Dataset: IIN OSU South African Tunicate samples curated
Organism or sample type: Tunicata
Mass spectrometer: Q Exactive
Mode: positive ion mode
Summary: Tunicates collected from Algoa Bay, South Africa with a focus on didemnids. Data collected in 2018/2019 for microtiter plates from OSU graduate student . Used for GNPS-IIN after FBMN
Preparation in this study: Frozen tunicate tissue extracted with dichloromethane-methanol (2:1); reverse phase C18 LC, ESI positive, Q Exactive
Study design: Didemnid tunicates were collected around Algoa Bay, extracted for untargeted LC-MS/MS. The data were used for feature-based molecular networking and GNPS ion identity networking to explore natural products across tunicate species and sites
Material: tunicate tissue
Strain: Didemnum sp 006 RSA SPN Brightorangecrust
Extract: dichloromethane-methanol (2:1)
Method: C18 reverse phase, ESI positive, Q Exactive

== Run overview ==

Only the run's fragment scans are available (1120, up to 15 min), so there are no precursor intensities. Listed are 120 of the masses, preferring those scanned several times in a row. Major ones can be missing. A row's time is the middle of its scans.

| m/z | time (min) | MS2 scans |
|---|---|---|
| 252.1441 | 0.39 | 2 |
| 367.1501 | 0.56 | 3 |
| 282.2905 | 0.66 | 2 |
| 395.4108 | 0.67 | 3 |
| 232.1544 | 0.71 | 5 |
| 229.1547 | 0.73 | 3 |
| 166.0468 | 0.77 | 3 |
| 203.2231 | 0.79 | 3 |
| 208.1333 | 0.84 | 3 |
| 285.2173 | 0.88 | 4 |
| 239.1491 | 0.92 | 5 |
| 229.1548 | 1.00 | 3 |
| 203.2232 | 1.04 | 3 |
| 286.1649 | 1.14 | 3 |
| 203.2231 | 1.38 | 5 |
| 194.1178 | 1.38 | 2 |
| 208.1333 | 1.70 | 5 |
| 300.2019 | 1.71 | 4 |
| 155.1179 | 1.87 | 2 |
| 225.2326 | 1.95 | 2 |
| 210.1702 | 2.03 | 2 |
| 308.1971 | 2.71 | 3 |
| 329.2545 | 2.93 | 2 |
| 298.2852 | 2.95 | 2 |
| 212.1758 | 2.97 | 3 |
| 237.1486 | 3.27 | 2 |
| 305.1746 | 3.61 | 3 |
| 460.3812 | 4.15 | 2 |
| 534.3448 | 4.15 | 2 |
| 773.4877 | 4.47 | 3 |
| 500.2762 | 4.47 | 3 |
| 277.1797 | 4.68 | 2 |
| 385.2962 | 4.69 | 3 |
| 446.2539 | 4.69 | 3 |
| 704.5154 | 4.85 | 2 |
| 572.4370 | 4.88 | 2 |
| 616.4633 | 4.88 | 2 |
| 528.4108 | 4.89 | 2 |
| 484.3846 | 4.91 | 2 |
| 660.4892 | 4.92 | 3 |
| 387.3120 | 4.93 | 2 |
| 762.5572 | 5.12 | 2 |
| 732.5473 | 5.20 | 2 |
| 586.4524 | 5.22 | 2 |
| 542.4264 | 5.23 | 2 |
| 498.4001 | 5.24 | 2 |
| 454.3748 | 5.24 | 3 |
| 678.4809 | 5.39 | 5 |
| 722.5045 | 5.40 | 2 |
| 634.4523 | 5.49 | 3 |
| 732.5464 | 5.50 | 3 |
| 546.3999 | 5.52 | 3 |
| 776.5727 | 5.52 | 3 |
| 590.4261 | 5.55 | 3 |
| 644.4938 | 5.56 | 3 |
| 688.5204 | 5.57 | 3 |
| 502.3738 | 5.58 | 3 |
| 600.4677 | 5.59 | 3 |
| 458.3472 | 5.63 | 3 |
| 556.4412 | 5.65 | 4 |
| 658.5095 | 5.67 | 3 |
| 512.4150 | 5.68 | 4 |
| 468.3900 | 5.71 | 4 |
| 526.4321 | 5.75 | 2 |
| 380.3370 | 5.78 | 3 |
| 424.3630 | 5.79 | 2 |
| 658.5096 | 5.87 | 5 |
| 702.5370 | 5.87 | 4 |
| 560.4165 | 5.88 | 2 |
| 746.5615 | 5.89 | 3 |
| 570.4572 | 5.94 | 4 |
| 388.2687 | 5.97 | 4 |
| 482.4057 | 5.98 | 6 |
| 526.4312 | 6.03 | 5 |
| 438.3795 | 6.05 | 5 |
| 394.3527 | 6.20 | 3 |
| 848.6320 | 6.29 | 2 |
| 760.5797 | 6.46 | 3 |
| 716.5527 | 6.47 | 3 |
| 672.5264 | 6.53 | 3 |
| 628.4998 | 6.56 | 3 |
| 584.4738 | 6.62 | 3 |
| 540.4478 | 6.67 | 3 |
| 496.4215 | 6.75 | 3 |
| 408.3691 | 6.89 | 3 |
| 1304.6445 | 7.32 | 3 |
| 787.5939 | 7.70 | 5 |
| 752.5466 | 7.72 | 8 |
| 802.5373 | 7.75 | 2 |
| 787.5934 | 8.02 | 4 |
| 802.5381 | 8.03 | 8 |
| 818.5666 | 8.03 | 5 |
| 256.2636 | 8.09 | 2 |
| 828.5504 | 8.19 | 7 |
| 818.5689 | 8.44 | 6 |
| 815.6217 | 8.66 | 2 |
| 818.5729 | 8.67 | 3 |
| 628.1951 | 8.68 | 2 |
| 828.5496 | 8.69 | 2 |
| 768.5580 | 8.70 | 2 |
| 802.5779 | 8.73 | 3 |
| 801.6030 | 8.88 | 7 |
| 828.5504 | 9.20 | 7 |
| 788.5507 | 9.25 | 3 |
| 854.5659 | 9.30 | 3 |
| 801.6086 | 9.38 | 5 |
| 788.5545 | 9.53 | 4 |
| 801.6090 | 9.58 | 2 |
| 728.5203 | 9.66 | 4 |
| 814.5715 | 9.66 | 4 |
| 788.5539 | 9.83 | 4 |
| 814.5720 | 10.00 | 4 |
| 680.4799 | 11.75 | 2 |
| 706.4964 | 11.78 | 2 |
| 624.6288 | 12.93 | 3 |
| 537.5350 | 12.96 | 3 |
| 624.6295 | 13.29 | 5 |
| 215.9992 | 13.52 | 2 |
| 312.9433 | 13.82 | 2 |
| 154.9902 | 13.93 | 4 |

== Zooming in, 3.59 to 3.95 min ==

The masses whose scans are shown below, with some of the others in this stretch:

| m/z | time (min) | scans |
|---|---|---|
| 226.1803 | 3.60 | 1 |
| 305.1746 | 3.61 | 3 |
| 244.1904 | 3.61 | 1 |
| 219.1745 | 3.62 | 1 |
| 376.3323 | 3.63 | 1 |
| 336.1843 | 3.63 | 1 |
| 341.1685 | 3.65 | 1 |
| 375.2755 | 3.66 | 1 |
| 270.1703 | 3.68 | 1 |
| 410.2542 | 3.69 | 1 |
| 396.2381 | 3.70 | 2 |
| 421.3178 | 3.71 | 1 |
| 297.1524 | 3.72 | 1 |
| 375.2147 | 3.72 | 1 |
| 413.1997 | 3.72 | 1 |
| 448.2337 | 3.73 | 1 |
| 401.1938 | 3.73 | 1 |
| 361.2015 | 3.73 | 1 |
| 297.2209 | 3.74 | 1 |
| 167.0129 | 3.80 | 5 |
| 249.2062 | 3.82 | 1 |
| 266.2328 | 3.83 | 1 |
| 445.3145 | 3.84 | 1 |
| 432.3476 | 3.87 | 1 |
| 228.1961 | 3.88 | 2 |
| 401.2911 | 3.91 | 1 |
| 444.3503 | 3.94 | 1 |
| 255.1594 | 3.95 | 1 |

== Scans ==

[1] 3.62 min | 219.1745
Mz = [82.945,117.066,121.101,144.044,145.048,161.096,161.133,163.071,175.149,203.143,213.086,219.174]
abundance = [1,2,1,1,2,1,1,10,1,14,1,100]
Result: Composition C15H23O+; not identified further.

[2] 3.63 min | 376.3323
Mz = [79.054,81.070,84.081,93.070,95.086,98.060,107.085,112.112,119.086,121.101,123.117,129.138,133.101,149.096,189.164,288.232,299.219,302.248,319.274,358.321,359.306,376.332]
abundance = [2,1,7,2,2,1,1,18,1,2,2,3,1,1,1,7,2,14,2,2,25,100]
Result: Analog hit: FA 18:3 amide of spermidine | [M+H]+ | delta -30.0470 | -C2H6. Ion C23H42N3O+, neutral C23H41N3O. Treat the relationship as a lead only.
Peak assignments: 376.332 C23H42N3O+ (precursor); 359.306 C23H39N2O+ (NH3 lost); 319.274 C20H35N2O+ (C3H7N lost); 302.248 C20H32NO+ (C3H10N2 lost); 288.232 C19H30NO+ (C4H12N2 lost); 189.164 C14H21+ (C9H21N3O lost); 133.101 C10H13+; 129.138 C7H17N2+; 123.117 C9H15+; 121.101 C9H13+; 119.086 C9H11+; 112.112 C7H14N+; 107.085 C8H11+; 98.060 C5H8NO+; 95.086 C7H11+; 93.070 C7H9+; 84.081 C5H10N+; 81.070 C6H9+; 79.054 C6H7+

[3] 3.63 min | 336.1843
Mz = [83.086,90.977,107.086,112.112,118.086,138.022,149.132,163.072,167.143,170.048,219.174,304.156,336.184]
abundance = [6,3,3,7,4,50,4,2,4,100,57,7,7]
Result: Tentative composition C15H30NO5S+. Confidence 0.69.
Peak assignments: 336.184 C15H30NO5S+ (precursor); 304.156 C14H26NO4S+ (CH4O lost); 170.048 C4H12NO4S+ (C11H18O lost); 149.132 C11H17+; 138.022 C3H8NO3S+ (C12H22O2 lost); 112.112 C7H14N+; 83.086 C6H11+

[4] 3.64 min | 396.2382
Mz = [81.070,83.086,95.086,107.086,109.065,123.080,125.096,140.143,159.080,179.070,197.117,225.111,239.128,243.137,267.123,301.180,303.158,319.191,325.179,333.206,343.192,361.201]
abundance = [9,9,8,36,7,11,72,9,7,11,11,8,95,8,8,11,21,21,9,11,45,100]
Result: Likely formula C21H30O6 ([M+NH4]+, ion C21H34NO6+). Confidence 0.96.
Peak assignments: 361.201 C21H29O5+ (H2O + NH3 lost); 343.192 C21H27O4+ (2 H2O + NH3 lost); 333.206 C20H29O4+ (CH5NO2 lost); 325.179 C21H25O3+; 319.191 C19H27O4+ (C2H7NO2 lost); 303.158 C18H23O4+; 301.180 C19H25O3+; 267.123 C14H19O5+ (C7H15NO lost); 239.128 C13H19O4+ (C8H15NO2 lost); 197.117 C11H17O3+ (C10H17NO3 lost); 179.070 C10H11O3+; 159.080 C11H11O+; 125.096 C8H13O+; 123.080 C8H11O+; 109.065 C7H9O+; 107.086 C8H11+; 95.086 C7H11+; 83.086 C6H11+; 81.070 C6H9+

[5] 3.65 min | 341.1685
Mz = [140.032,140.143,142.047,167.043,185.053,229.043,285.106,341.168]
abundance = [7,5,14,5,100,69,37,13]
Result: Tentative composition C14H26N2NaO6+. Confidence 0.80.
Candidates for C14H26N2O6 [M+Na]+, with the chance of each: 2,4-bis[(2-methylpropan-2-yl)oxycarbonylamino]butanoic acid, CC(C)(C)OC(=O)NCCC(NC(=O)OC(C)(C)C)C(=O)O (16%); CC(C)(C)OC(=O)CCC(NNC(=O)OC(C)(C)C)C(=O)O (7%); CC(C)(C)OC(=O)NCC(CNC(=O)OC(C)(C)C)C(=O)O (5%); none of these (72%)
Peak assignments: 341.168 C14H26N2NaO6+ (precursor); 285.106 C10H18N2NaO6+ (C4H8 lost); 229.043 C6H10N2NaO6+ (C8H16 lost); 185.053 C5H10N2NaO4+ (C9H16O2 lost); 167.043 C5H8N2NaO3+ (C9H18O3 lost); 142.047 C4H9NNaO3+ (C10H17NO3 lost); 140.143 C9H18N+; 140.032 C4H7NNaO3+

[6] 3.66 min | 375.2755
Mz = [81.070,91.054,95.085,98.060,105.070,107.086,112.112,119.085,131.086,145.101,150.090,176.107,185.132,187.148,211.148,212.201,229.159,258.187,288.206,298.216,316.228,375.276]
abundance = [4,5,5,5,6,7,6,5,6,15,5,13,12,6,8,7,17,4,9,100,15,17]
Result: Tentative composition C21H35N4O2+. Confidence 0.68.
Candidates for C21H34N4O2 [M+H]+, with the chance of each: CC12CCC(=O)CC1CCC1C2CCC2(C)C(C=NN=C(N)N)CCC12O (10%); none of these (90%)
Peak assignments: 375.276 C21H35N4O2+ (precursor); 316.228 C20H30NO2+ (CH5N3 lost); 298.216 C20H28NO+ (CH7N3O lost); 288.206 C17H26N3O+ (C4H9NO lost); 229.159 C16H21O+ (C5H14N4O lost); 212.201 C13H26NO+ (C8H9N3O lost); 211.148 C16H19+ (C5H16N4O2 lost); 187.148 C14H19+ (C7H16N4O2 lost); 185.132 C14H17+ (C7H18N4O2 lost); 176.107 C11H14NO+ (C10H21N3O lost); 145.101 C11H13+; 131.086 C10H11+; 119.085 C9H11+; 112.112 C7H14N+; 107.086 C8H11+; 105.070 C8H9+; 98.060 C5H8NO+; 95.085 C7H11+; 91.054 C7H7+; 81.070 C6H9+

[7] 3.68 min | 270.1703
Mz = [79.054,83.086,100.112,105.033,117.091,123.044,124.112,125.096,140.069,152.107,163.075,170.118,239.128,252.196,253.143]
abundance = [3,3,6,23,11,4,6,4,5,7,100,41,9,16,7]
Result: Tentative composition C14H24NO4+. Some main peaks are unassigned, so the spectrum may be mixed.

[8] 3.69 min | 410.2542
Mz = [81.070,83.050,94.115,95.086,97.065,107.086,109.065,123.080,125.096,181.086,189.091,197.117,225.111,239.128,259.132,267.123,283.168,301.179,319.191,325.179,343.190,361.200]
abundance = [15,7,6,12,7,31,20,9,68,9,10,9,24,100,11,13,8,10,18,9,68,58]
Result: Tentative composition C22H36NO6+. Confidence 0.59.
Peak assignments: 361.200 C21H29O5+; 343.190 C21H27O4+; 325.179 C21H25O3+; 319.191 C19H27O4+ (C3H9NO2 lost); 301.179 C19H25O3+; 283.168 C19H23O2+; 267.123 C14H19O5+ (C8H17NO lost); 239.128 C13H19O4+ (C9H17NO2 lost); 225.111 C12H17O4+ (C10H19NO2 lost); 197.117 C11H17O3+; 189.091 C12H13O2+; 181.086 C10H13O3+; 125.096 C8H13O+; 123.080 C8H11O+; 109.065 C7H9O+; 107.086 C8H11+; 97.065 C6H9O+; 95.086 C7H11+; 83.050 C5H7O+; 81.070 C6H9+

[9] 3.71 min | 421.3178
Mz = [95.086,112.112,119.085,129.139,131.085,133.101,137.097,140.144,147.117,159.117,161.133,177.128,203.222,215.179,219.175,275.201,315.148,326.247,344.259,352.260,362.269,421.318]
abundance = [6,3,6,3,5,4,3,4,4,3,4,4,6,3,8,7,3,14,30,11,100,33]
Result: Tentative composition C23H41N4O3+. Confidence 0.61.
Candidates for C23H40N4O3 [M+H]+, with the chance of each: CCCCCC=CCC=CCC=CCCCCC(=O)NC(CCN=C(N)N)C(=O)O (24%); CCC=CCC=CCC=CCCCCCCCC(=O)NC(CCN=C(N)N)C(=O)O (11%); NC(N)=NC1CCCC(C(=O)NC2CCC(C(CC(=O)O)C3CCCCC3)CC2)C1 (7%); none of these (58%)
Peak assignments: 421.318 C23H41N4O3+ (precursor); 362.269 C22H36NO3+ (CH5N3 lost); 352.260 C19H34N3O3+ (C4H7N lost); 344.259 C22H34NO2+ (CH7N3O lost); 326.247 C22H32NO+; 275.201 C18H27O2+ (C5H14N4O lost); 219.175 C15H23O+; 203.222 C10H27N4+; 131.085 C10H11+; 119.085 C9H11+; 95.086 C7H11+

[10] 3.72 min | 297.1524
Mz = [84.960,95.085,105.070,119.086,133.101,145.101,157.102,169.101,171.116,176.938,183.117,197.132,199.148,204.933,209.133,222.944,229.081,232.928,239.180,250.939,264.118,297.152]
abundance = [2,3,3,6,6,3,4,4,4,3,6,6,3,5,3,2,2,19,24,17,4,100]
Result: Low-mass fragments fit 145.101 C11H13+, 133.101 C10H13+, 119.086 C9H11+, 105.070 C8H9+, 95.085 C7H11+.

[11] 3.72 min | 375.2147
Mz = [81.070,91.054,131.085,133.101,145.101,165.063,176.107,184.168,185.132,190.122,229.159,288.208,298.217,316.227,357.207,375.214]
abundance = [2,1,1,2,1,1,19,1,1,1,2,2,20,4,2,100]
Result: Composition C20H32NaO5+; not identified further. Another ion of the same compound would help confirm this.

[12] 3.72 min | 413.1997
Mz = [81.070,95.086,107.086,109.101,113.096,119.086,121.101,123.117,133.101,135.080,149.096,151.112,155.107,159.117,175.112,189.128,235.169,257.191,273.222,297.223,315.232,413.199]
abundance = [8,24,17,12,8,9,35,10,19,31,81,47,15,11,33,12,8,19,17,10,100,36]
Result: Low-mass fragments fit 159.117 C12H15+, 151.112 C10H15O+, 133.101 C10H13+, 123.117 C9H15+, 121.101 C9H13+, 119.086 C9H11+, 109.101 C8H13+, 107.086 C8H11+, 95.086 C7H11+, 81.070 C6H9+. Formula candidates: C21H33O6S+ 0.32. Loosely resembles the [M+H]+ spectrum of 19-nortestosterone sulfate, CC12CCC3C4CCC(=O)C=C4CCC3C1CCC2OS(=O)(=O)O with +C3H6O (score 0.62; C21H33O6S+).

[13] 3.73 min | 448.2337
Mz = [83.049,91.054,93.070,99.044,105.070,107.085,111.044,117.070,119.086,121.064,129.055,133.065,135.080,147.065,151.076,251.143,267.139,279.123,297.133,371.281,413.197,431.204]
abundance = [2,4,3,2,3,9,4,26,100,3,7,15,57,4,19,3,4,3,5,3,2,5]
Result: Likely formula C24H30O7 ([M+NH4]+, ion C24H34NO7+). Confidence 0.75.
Peak assignments: 431.204 C24H31O7+ (NH3 lost); 297.133 C15H21O6+ (C9H13NO lost); 267.139 C18H19O2+ (C6H15NO5 lost); 151.076 C9H11O2+; 147.065 C6H11O4+; 135.080 C9H11O+; 133.065 C9H9O+; 129.055 C6H9O3+; 119.086 C9H11+; 117.070 C9H9+; 111.044 C6H7O2+; 107.085 C8H11+; 91.054 C7H7+

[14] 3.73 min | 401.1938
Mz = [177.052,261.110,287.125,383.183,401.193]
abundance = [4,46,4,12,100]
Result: Elutes with scan 4, and together they fit one molecule, C21H30O6, as [M+NH4]+ there and [M+Na]+ here. That would make the ion C21H30NaO6+.
Peak assignments: 401.193 C21H30NaO6+ (precursor); 383.183 C21H28NaO5+ (H2O lost); 287.125 C15H20NaO4+ (C6H10O2 lost); 261.110 C13H18NaO4+ (C8H12O2 lost); 177.052 C8H10NaO3+

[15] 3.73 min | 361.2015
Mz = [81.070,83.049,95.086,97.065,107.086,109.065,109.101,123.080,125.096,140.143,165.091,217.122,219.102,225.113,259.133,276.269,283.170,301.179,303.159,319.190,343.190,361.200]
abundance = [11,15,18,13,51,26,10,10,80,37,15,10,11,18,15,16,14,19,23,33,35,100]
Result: Appears at about the same time as scan 4, and the two masses fit one molecule, C21H30O6, as [M+NH4]+ there and [M+H-H2O]+ here. That would make the ion C21H29O5+.
Peak assignments: 361.200 C21H29O5+ (precursor); 343.190 C21H27O4+ (H2O lost); 319.190 C19H27O4+ (C2H2O lost); 303.159 C18H23O4+ (C3H6O lost); 301.179 C19H25O3+ (C2H4O2 lost); 283.170 C19H23O2+ (C2H6O3 lost); 259.133 C16H19O3+ (C5H10O2 lost); 225.113 C12H17O4+ (C9H12O lost); 219.102 C13H15O3+ (C8H14O2 lost); 217.122 C14H17O2+ (C7H12O3 lost); 165.091 C10H13O2+ (C11H16O3 lost); 125.096 C8H13O+; 123.080 C8H11O+; 109.101 C8H13+; 109.065 C7H9O+; 107.086 C8H11+; 97.065 C6H9O+; 95.086 C7H11+; 83.049 C5H7O+; 81.070 C6H9+

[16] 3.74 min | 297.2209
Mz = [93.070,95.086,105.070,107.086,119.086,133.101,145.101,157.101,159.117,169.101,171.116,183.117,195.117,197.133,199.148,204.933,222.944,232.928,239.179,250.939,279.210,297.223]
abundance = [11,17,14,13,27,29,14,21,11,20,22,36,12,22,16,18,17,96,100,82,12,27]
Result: Tentative composition C21H29O+. The call may need more than this one scan. Confidence 0.53.
Candidates, with the chance of each: Alfaxalone, CC(=O)C1CCC2C3CCC4CC(O)CCC4(C)C3C(=O)CC12C as [M+H-2H2O]+ (12%); CC(O)C1CCC2C3=CC=C4CC(O)CC(O)C4(C)C3CCC21C as [M+H-2H2O]+ (8%); CC(O)C1=CCC2C3CC=C4C(O)C(O)CCC4(C)C3CCC12C as [M+H-2H2O]+ (4%); 16-Dehydropregnenolone, CC(=O)C1=CCC2C3CC=C4CC(O)CCC4(C)C3CCC12C as [M+H-H2O]+ (4%); CC(=O)C1CCC2C3=CC=C4C=CCCC4(C)C3CCC12C as [M+H]+ (3%); none of these (69%)
Peak assignments: 297.223 C21H29O+ (precursor); 279.210 C21H27+ (H2O lost); 239.179 C18H23+ (C3H6O lost); 199.148 C15H19+ (C6H10O lost); 197.133 C15H17+ (C6H12O lost); 195.117 C15H15+ (C6H14O lost); 183.117 C14H15+ (C7H14O lost); 171.116 C13H15+ (C8H14O lost); 169.101 C13H13+ (C8H16O lost); 159.117 C12H15+ (C9H14O lost); 157.101 C12H13+ (C9H16O lost); 145.101 C11H13+ (C10H16O lost); 133.101 C10H13+ (C11H16O lost); 119.086 C9H11+ (C12H18O lost); 107.086 C8H11+ (C13H18O lost); 105.070 C8H9+ (C13H20O lost); 95.086 C7H11+; 93.070 C7H9+

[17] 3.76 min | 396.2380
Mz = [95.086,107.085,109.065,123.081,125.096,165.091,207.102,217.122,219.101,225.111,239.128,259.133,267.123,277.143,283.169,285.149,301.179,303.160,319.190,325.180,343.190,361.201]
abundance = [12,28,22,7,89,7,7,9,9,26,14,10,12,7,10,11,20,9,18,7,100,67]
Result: Likely formula C21H30O6 ([M+NH4]+, ion C21H34NO6+). Confidence 0.98.
Peak assignments: 361.201 C21H29O5+ (H2O + NH3 lost); 343.190 C21H27O4+ (2 H2O + NH3 lost); 325.180 C21H25O3+; 319.190 C19H27O4+ (C2H7NO2 lost); 303.160 C18H23O4+; 301.179 C19H25O3+; 285.149 C18H21O3+; 283.169 C19H23O2+; 277.143 C16H21O4+ (C5H13NO2 lost); 267.123 C14H19O5+ (C7H15NO lost); 239.128 C13H19O4+ (C8H15NO2 lost); 225.111 C12H17O4+ (C9H17NO2 lost); 219.101 C13H15O3+ (C8H19NO3 lost); 217.122 C14H17O2+ (C7H17NO4 lost); 207.102 C12H15O3+ (C9H19NO3 lost); 165.091 C10H13O2+; 125.096 C8H13O+; 123.081 C8H11O+; 109.065 C7H9O+; 107.085 C8H11+; 95.086 C7H11+

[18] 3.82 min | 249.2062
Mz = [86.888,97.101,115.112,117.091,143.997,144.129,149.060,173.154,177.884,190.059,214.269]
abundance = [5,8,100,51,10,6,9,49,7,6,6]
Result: Likely formula C13H28O4 ([M+H]+, ion C13H29O4+). Confidence 0.98. Likely class: Organooxygen compounds.
Peak assignments: 173.154 C10H21O2+ (C3H8O2 lost); 117.091 C6H13O2+ (C7H16O2 lost); 115.112 C7H15O+ (C6H14O3 lost); 97.101 C7H13+

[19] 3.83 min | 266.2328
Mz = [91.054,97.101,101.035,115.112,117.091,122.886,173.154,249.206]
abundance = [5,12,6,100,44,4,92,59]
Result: Appears at about the same time as scan 18, and the two masses fit one molecule, C13H28O4, as [M+H]+ there and [M+NH4]+ here. [M+NH4]+ of C13H28O4, probably Tri(propylene glycol) butyl ether, CCCCOCC(C)OCC(C)OCC(C)O. Confidence 0.71.
Candidates for C13H28O4 [M+NH4]+, with the chance of each: Tri(propylene glycol) butyl ether, CCCCOCC(C)OCC(C)OCC(C)O (71%); 3-[3-(3-butoxypropoxy)propoxy]propan-1-ol, CCCCOCCCOCCCOCCCO (8%); none of these (21%)
Peak assignments: 249.206 C13H29O4+ (NH3 lost); 173.154 C10H21O2+ (*C(C)COC(C)COCCCC); 117.091 C6H13O2+ (*CC(C)OCC(C)O); 115.112 C7H15O+ (*C(C)COCCCC); 97.101 C7H13+; 91.054 C7H7+

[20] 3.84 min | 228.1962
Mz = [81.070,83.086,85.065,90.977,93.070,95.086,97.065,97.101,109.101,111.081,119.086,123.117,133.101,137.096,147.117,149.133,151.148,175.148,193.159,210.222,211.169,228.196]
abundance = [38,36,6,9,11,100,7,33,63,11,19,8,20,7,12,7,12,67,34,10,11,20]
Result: Composition C13H26NO2+; not identified further. Confidence 1.00. Likely class: Fatty Acyls.
Peak assignments: 228.196 C13H26NO2+ (precursor); 211.169 C13H23O2+ (NH3 lost); 193.159 C13H21O+ (H2O + NH3 lost); 175.148 C13H19+ (2 H2O + NH3 lost); 151.148 C11H19+ (C2H7NO2 lost); 149.133 C11H17+; 147.117 C11H15+; 133.101 C10H13+; 123.117 C9H15+ (C4H11NO2 lost); 119.086 C9H11+; 111.081 C7H11O+ (C6H15NO lost); 109.101 C8H13+ (C5H13NO2 lost); 97.101 C7H13+ (C6H13NO2 lost); 97.065 C6H9O+ (C7H17NO lost); 95.086 C7H11+ (C6H15NO2 lost); 93.070 C7H9+; 85.065 C5H9O+ (C8H17NO lost); 83.086 C6H11+ (C7H15NO2 lost); 81.070 C6H9+ (C7H17NO2 lost)

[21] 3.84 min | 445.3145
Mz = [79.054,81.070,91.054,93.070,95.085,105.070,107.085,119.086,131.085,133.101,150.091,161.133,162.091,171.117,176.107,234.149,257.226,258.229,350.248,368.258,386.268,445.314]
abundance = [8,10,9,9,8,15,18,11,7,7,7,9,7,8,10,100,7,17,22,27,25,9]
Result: Low-mass fragments fit 171.117 C13H15+, 161.133 C12H17+, 133.101 C10H13+, 131.085 C10H11+, 119.086 C9H11+, 107.085 C8H11+, 105.070 C8H9+, 95.085 C7H11+, 93.070 C7H9+, 91.054 C7H7+, 81.070 C6H9+, 79.054 C6H7+.

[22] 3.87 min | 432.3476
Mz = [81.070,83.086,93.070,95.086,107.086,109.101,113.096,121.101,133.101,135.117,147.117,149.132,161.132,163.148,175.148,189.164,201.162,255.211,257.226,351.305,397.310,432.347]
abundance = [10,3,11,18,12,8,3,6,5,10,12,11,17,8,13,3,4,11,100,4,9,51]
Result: Composition C27H46NO3+; not identified further. Confidence 0.99.
Peak assignments: 432.347 C27H46NO3+ (precursor); 397.310 C27H41O2+ (H2O + NH3 lost); 257.226 C19H29+ (C8H17NO3 lost); 255.211 C19H27+ (C8H19NO3 lost); 175.148 C13H19+; 163.148 C12H19+; 161.132 C12H17+; 149.132 C11H17+; 147.117 C11H15+; 135.117 C10H15+; 133.101 C10H13+; 121.101 C9H13+; 109.101 C8H13+; 107.086 C8H11+; 95.086 C7H11+; 93.070 C7H9+; 81.070 C6H9+

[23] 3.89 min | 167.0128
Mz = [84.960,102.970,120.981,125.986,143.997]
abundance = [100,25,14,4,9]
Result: Likely inorganic or metal-containing ion. Confidence 0.80.

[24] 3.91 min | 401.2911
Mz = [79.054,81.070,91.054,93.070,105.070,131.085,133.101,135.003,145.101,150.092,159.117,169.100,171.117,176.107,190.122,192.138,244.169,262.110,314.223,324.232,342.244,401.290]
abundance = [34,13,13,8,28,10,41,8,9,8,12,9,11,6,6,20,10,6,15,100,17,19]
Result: Tentative composition C23H37N4O2+. Confidence 0.61.
Peak assignments: 401.290 C23H37N4O2+ (precursor); 342.244 C22H32NO2+ (CH5N3 lost); 324.232 C22H30NO+ (CH7N3O lost); 314.223 C19H28N3O+ (C4H9NO lost); 244.169 C16H22NO+ (C7H15N3O lost); 192.138 C12H18NO+; 190.122 C12H16NO+; 176.107 C11H14NO+; 171.117 C13H15+; 169.100 C13H13+; 159.117 C12H15+; 150.092 C9H12NO+; 145.101 C11H13+; 133.101 C10H13+; 131.085 C10H11+; 105.070 C8H9+; 93.070 C7H9+; 91.054 C7H7+; 81.070 C6H9+; 79.054 C6H7+

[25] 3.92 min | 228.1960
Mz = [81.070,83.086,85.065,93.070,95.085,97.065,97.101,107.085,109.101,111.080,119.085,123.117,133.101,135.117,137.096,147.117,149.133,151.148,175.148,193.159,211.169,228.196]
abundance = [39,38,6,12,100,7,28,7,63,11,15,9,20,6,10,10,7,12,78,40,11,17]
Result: Composition C13H26NO2+; not identified further. Confidence 1.00. Likely class: Fatty Acyls.
Peak assignments: 228.196 C13H26NO2+ (precursor); 211.169 C13H23O2+ (NH3 lost); 193.159 C13H21O+ (H2O + NH3 lost); 175.148 C13H19+ (2 H2O + NH3 lost); 151.148 C11H19+ (C2H7NO2 lost); 149.133 C11H17+; 147.117 C11H15+; 135.117 C10H15+; 133.101 C10H13+; 123.117 C9H15+ (C4H11NO2 lost); 119.085 C9H11+; 111.080 C7H11O+ (C6H15NO lost); 109.101 C8H13+ (C5H13NO2 lost); 107.085 C8H11+; 97.101 C7H13+ (C6H13NO2 lost); 97.065 C6H9O+ (C7H17NO lost); 95.085 C7H11+ (C6H15NO2 lost); 93.070 C7H9+; 85.065 C5H9O+ (C8H17NO lost); 83.086 C6H11+ (C7H15NO2 lost); 81.070 C6H9+ (C7H17NO2 lost)

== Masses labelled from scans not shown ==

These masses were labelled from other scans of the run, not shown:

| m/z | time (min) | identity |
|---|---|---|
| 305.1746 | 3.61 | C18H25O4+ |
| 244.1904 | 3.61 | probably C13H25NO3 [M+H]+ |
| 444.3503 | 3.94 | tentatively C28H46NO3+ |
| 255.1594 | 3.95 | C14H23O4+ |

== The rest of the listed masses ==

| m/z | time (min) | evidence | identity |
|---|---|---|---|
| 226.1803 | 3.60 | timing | probably [M+H-H2O]+ of the molecule that gives 244.1904 (C13H25NO3) |
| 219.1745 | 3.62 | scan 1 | probably C15H23O+ |
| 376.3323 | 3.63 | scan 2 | probably C23H41N3O [M+H]+ |
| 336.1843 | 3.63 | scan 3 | tentatively C15H30NO5S+ |
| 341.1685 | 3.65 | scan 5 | tentatively C14H26N2NaO6+ |
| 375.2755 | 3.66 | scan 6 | tentatively C21H35N4O2+ |
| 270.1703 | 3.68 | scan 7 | tentatively C14H24NO4+ (the spectrum may be mixed) |
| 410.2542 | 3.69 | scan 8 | tentatively C22H36NO6+ |
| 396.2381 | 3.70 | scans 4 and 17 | probably C21H30O6 [M+NH4]+ |
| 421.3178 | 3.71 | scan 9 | tentatively C23H41N4O3+ |
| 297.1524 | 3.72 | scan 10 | not assigned |
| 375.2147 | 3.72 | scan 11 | probably C20H32NaO5+ |
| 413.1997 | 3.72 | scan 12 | not assigned |
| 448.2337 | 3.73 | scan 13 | probably C24H30O7 [M+NH4]+ |
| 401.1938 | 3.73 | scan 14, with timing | probably [M+Na]+ of the molecule that gives 396.2381 (C21H30O6) |
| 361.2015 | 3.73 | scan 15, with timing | probably [M+H-H2O]+ of the molecule that gives 396.2381 (C21H30O6) |
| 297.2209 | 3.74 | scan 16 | tentatively C21H29O+ |
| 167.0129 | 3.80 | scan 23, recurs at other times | probably an inorganic or metal-containing ion (perhaps background, or a peak's tail) |
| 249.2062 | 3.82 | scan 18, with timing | probably [M+H]+ of the molecule that gives 266.2328 (likely Tri(propylene glycol) butyl ether), usually a lab contaminant |
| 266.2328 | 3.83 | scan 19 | likely Tri(propylene glycol) butyl ether, C13H28O4 [M+NH4]+, usually a lab contaminant |
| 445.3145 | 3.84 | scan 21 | not assigned |
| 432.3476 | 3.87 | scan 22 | C27H46NO3+ |
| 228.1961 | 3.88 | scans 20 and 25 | C13H26NO2+ |
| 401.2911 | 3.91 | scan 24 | tentatively C23H37N4O2+ |

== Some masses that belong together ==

- At 3.61 min, 2 masses probably come from one molecule, C13H25NO3: 244.1904 [M+H]+ and 226.1803 [M+H-H2O]+.
- At 3.70 min, 3 masses probably come from one molecule, C21H30O6: 396.2381 [M+NH4]+, 401.1938 [M+Na]+ and 361.2015 [M+H-H2O]+.
- At 3.83 min, 2 masses probably come from one molecule, likely Tri(propylene glycol) butyl ether (C13H28O4), usually a lab contaminant: 266.2328 [M+NH4]+ and 249.2062 [M+H]+.